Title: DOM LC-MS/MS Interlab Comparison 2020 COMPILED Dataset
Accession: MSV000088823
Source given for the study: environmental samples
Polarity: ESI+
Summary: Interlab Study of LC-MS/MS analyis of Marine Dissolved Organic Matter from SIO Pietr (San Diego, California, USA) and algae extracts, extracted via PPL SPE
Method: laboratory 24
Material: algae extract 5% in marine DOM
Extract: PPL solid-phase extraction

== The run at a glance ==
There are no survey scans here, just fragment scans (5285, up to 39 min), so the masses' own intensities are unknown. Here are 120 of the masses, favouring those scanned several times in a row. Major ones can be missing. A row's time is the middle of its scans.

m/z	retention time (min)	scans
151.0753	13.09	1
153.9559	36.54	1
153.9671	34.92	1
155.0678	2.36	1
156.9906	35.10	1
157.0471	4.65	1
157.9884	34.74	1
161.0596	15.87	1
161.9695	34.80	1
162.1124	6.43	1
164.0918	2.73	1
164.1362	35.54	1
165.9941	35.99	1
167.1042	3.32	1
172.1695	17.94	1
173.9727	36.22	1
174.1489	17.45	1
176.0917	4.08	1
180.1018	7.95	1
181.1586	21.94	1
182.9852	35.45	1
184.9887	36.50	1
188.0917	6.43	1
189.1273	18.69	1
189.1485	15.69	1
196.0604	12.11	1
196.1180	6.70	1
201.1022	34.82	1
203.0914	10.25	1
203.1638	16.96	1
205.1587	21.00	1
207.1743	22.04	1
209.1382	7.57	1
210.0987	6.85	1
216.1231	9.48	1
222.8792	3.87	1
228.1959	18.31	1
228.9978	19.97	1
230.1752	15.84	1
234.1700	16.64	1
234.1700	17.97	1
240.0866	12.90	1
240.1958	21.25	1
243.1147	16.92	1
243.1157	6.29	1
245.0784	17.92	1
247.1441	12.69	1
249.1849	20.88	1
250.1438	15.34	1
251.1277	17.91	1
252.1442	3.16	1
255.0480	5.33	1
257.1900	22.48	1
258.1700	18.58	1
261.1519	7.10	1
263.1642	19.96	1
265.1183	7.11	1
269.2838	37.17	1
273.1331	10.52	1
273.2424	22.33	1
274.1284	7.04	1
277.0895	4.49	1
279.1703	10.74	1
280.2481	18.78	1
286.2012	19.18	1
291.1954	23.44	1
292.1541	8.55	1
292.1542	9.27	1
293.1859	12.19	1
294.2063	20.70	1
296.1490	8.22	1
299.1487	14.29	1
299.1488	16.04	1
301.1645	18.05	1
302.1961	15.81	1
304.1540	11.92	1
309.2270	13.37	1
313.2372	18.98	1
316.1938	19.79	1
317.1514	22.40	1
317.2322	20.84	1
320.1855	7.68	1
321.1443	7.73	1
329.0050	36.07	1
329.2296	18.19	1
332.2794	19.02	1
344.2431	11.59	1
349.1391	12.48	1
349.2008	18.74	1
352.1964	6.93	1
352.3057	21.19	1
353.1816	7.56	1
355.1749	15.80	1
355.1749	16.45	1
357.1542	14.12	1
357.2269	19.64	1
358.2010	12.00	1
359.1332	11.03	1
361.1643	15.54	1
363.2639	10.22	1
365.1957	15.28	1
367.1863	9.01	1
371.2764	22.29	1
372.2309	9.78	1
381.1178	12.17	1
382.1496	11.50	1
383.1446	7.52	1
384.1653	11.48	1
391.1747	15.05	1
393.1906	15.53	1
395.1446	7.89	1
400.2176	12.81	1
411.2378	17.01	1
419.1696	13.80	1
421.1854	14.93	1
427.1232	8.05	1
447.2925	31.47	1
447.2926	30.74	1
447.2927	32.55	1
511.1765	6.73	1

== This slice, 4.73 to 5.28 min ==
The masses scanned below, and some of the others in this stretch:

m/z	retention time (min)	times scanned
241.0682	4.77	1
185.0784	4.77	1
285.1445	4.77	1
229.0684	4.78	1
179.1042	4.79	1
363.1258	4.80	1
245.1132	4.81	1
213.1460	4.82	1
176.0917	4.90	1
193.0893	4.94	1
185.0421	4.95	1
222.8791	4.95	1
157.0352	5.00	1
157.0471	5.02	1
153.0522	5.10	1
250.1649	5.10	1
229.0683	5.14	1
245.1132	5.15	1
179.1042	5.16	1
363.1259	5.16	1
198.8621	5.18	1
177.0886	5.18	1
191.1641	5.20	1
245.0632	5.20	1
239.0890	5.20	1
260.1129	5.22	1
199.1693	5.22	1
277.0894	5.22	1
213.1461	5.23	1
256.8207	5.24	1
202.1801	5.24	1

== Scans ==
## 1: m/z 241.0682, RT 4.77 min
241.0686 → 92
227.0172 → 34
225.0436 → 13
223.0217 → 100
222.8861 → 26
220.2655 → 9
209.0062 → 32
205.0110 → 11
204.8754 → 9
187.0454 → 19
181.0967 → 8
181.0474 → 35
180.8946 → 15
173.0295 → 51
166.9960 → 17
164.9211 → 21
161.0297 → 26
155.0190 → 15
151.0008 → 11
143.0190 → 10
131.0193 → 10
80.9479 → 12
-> Losses from the precursor: C2H4O2 to 181.0474. Ion formula C9H14NaO6+; adduct and structure open.

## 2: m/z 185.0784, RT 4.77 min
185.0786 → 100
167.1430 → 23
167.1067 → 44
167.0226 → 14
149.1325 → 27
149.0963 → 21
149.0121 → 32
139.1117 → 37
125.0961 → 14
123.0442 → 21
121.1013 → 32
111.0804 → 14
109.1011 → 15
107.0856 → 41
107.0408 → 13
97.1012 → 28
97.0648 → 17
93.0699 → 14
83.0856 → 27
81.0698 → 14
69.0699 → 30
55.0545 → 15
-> Best ion formula, uncertain: C7H14NaO4+.

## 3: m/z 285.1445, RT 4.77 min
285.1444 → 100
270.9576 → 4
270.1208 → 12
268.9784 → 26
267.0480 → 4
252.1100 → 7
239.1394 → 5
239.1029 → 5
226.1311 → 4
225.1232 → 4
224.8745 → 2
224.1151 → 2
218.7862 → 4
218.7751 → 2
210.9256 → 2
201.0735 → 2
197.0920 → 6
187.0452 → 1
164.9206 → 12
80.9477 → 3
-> Losses from the precursor: CH2O2 to 239.1394, C2H6O to 239.1029, C2H4O2 to 225.1232. Best ion formula, uncertain: C13H21N2O5+.

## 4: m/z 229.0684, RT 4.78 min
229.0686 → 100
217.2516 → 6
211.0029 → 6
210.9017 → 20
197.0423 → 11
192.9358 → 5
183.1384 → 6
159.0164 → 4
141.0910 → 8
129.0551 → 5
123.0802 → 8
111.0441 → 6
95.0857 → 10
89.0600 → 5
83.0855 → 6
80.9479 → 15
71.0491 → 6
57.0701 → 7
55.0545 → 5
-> Losses from the precursor: CH4O to 197.0423. Best ion formula, uncertain: C8H14NaO6+. Confidence 0.71.

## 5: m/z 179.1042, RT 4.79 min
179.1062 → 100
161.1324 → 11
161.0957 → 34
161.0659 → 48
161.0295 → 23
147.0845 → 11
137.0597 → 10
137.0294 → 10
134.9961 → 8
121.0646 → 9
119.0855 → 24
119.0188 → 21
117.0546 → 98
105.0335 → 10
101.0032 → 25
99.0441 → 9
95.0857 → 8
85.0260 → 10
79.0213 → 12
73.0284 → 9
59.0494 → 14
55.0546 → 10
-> Fragment formulas: 161.0957 C11H13O+, 119.0855 C9H11+. Likely formula C11H14O2 ([M+H]+, ion C11H15O2+).

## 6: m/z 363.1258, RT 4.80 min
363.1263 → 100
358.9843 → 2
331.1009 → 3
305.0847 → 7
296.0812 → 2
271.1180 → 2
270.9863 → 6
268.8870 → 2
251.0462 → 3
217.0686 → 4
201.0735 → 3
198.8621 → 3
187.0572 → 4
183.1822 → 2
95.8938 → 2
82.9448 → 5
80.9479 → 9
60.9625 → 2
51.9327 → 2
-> Losses from the precursor: CH4O to 331.1009, C6H10O4 to 217.0686, C6H10O5 to 201.0735. Likely formula C13H24O10 ([M+Na]+, ion C13H24NaO10+).

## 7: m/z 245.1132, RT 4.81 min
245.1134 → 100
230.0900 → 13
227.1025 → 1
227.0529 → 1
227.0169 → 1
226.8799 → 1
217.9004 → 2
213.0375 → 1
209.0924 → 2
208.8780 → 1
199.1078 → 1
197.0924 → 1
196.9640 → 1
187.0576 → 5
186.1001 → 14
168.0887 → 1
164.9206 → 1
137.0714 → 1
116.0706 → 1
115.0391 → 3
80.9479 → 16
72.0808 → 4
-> Losses from the precursor: 2 H2O to 209.0924. Assigned ions: 209.0924 C10H13N2O3+, 199.1078 C9H15N2O3+, 197.0924 C9H13N2O3+, 116.0706 C5H10NO2+, 115.0391 C5H7O3+, 72.0808 C4H10N+. Ion formula C10H17N2O5+; adduct and structure open. Confidence 0.99. Likely class: Carboxylic acids and derivatives.

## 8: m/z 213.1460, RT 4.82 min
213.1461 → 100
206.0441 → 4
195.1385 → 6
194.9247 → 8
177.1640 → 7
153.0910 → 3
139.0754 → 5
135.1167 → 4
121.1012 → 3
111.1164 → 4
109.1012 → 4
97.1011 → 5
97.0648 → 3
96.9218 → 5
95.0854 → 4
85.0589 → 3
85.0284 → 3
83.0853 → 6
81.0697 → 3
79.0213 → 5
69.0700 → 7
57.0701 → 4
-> Ion formula C10H22NaO3+; adduct and structure open. This ion alone may not settle the call.

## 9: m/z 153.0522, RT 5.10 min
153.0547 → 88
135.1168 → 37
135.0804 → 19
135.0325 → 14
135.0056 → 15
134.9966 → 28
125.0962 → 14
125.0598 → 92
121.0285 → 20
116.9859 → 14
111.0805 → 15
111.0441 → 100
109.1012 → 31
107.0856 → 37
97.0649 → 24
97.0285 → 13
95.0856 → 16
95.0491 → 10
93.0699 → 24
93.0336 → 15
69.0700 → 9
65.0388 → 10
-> Low-mass fragments fit 111.0441 C6H7O2+, 97.0649 C6H9O+, 97.0285 C5H5O2+, 69.0700 C5H9+.

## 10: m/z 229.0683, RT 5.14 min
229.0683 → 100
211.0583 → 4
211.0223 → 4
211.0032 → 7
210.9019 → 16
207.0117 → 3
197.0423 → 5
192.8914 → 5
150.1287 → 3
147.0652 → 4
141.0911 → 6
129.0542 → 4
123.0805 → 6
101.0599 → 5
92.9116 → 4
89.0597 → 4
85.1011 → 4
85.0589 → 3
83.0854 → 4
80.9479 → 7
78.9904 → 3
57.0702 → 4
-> Losses from the precursor: H2O to 211.0583, CH4O to 197.0423. Ion formula C8H14NaO6+; adduct and structure open. A better scan would help confirm this.

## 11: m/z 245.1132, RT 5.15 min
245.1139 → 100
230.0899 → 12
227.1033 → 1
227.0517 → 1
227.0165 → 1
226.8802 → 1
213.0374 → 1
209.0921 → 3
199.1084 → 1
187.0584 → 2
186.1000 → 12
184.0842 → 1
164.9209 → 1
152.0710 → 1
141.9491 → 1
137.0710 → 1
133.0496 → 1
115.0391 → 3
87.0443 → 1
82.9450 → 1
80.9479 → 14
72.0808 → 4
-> Losses from the precursor: 2 H2O to 209.0921. Ion formula C10H17N2O5+; adduct and structure open. Confidence 0.99. Likely class: Carboxylic acids and derivatives.

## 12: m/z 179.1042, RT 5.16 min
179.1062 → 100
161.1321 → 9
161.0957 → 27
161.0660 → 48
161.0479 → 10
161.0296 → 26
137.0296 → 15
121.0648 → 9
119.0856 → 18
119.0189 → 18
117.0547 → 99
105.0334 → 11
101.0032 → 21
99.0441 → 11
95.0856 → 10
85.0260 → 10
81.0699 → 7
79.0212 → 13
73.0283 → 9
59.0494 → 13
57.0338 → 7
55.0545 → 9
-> Likely formula C11H14O2 ([M+H]+, ion C11H15O2+).

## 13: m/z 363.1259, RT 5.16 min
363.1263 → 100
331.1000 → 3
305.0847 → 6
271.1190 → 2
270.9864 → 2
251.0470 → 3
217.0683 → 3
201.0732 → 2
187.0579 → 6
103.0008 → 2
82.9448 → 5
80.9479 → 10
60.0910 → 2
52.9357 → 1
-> Losses from the precursor: CH4O to 331.1000, C6H10O4 to 217.0683, C6H10O5 to 201.0732. Peaks explained: 331.1000 C12H20NaO9+, 305.0847 C10H18NaO9+, 187.0579 C6H12NaO5+. Likely formula C13H24O10 ([M+Na]+, ion C13H24NaO10+).

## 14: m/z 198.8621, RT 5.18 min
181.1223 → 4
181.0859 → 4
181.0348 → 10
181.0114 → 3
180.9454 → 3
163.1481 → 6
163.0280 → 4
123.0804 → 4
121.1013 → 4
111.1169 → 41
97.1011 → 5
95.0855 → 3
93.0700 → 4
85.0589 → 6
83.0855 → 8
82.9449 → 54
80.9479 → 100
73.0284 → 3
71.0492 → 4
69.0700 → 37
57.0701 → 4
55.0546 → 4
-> No annotation.

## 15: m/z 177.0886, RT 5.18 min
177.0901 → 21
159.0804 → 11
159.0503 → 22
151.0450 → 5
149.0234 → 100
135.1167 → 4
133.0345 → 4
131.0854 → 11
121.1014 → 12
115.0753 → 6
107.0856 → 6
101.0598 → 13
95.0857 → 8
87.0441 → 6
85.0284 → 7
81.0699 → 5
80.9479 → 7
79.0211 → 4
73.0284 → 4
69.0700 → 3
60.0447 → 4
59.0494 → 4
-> Ion formula C9H14NaO2+; adduct and structure open. This ion alone may not settle the call.

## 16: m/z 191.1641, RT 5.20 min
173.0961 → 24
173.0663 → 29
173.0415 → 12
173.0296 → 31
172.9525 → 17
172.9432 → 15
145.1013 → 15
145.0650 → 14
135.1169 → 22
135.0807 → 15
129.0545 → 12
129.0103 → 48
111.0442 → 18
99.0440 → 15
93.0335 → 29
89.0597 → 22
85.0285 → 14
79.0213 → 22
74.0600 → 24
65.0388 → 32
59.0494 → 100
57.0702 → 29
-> Fragments: 89.0597 C4H9O2+, 65.0388 C5H5+, 59.0494 C3H7O+, 57.0702 C4H9+. Likely formula C10H22O3 ([M+H]+, ion C10H23O3+).

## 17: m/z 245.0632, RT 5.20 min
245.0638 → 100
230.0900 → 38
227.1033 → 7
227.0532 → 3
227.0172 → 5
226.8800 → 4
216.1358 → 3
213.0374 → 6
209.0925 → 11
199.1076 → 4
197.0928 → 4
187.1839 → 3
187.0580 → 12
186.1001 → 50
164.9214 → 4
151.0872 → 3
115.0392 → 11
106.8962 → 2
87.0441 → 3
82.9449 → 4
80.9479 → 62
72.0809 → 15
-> Low-mass fragments fit 115.0392 C5H7O3+.

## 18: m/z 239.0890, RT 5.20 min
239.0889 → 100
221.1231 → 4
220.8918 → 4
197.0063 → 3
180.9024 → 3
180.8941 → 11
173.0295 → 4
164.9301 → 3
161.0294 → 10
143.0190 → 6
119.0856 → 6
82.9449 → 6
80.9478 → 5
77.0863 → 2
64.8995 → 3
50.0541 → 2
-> Best ion formula, uncertain: C10H16NaO5+. This ion alone may not settle the call.

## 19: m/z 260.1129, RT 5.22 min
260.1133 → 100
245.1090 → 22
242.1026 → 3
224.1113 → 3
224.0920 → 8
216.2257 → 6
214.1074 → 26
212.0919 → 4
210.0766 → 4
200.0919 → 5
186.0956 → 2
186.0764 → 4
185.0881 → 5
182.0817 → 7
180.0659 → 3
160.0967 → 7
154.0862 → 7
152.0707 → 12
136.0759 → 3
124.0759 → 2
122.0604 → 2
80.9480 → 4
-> Ion formula C11H18NO6+; adduct and structure open. Confidence 0.91.

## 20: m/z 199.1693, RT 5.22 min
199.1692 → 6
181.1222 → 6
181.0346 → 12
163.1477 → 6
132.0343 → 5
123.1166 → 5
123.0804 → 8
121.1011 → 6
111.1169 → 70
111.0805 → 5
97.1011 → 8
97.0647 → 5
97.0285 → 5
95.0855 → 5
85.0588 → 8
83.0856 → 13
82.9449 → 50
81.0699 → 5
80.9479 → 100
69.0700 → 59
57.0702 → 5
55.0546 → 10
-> Assigned ions: 111.1169 C8H15+, 83.0856 C6H11+, 69.0700 C5H9+, 55.0546 C4H7+. Ion formula C12H23O2+; adduct and structure open.

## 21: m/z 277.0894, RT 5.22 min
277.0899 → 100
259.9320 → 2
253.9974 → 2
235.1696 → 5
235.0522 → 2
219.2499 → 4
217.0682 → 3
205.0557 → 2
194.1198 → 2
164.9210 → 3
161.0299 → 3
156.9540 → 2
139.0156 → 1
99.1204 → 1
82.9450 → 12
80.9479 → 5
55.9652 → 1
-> Losses from the precursor: C2H4O2 to 217.0682. Ion formula C9H18NaO8+; adduct and structure open. This ion alone may not settle the call.

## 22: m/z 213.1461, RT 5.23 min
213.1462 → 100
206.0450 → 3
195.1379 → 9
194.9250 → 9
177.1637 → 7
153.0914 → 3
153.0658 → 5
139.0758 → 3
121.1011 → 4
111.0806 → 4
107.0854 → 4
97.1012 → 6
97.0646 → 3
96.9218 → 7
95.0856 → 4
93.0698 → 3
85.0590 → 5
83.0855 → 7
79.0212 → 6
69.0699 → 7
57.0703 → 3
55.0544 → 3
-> Low-mass fragments fit 153.0914 C9H13O2+, 139.0758 C8H11O2+, 57.0703 C4H9+.

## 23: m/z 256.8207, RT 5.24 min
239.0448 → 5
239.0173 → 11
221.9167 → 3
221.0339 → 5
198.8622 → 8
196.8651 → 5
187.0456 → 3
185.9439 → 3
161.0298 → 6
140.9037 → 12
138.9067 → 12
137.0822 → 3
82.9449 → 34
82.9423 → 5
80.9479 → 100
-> Reads as inorganic or metal-containing ion. Confidence 0.80.

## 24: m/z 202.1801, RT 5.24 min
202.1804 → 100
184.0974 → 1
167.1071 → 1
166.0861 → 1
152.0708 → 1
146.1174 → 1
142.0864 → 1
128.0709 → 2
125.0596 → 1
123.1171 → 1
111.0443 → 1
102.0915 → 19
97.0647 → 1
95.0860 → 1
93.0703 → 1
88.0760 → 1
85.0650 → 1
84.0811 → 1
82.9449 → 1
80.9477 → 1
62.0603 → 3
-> Fragment formulas: 102.0915 C5H12NO+, 62.0603 C2H8NO+. Formula C11H23NO2, ion [M+H]+. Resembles 4-Hydroxy-1-(2-hydroxyethyl)-2,2,6,6-tetramethylpiperidine (CC1(C)CC(O)CC(C)(C)N1CCO) but not peak for peak; possibly an isomer.

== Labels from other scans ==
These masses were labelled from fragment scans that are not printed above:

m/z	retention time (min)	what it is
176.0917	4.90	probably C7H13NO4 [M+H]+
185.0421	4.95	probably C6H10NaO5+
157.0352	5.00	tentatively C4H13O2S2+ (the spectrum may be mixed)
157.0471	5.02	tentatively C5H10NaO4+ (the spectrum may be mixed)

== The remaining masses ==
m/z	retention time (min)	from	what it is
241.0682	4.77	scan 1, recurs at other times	probably C9H14NaO6+ (perhaps background, or a peak's tail)
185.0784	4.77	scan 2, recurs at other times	tentatively C7H14NaO4+ (perhaps background, or a peak's tail)
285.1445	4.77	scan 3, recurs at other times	tentatively C13H21N2O5+ (perhaps background, or a peak's tail)
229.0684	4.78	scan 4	tentatively C8H14NaO6+
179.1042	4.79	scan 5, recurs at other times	probably C11H14O2 [M+H]+ (perhaps background, or a peak's tail)
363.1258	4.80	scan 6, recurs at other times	probably C13H24O10 [M+Na]+ (perhaps background, or a peak's tail)
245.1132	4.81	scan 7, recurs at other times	C10H17N2O5+ (perhaps background, or a peak's tail)
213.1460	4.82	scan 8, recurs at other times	probably C10H22NaO3+ (perhaps background, or a peak's tail)
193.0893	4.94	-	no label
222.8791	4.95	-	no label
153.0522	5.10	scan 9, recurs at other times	no label (perhaps background, or a peak's tail)
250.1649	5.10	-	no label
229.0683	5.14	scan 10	probably C8H14NaO6+
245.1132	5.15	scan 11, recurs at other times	C10H17N2O5+ (perhaps background, or a peak's tail)
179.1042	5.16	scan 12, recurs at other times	probably C11H14O2 [M+H]+ (perhaps background, or a peak's tail)
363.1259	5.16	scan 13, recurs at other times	probably C13H24O10 [M+Na]+ (perhaps background, or a peak's tail)
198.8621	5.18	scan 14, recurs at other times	no label (perhaps background, or a peak's tail)
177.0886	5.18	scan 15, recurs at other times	probably C9H14NaO2+ (perhaps background, or a peak's tail)
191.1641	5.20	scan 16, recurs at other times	probably C10H22O3 [M+H]+ (perhaps background, or a peak's tail)
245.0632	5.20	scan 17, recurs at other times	no label (perhaps background, or a peak's tail)
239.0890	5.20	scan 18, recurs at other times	tentatively C10H16NaO5+ (perhaps background, or a peak's tail)
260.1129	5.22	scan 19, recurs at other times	C11H18NO6+ (perhaps background, or a peak's tail)
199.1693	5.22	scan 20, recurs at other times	probably C12H23O2+ (perhaps background, or a peak's tail)
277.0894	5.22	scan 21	probably C9H18NaO8+
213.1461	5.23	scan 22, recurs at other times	no label (perhaps background, or a peak's tail)
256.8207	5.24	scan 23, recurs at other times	probably an inorganic or metal-containing ion (perhaps background, or a peak's tail)
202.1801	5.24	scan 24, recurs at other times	tentatively 4-Hydroxy-1-(2-hydroxyethyl)-2,2,6,6-tetramethylpiperidine or an isomer, C11H23NO2 [M+H]+, usually a lab contaminant (perhaps background, or a peak's tail)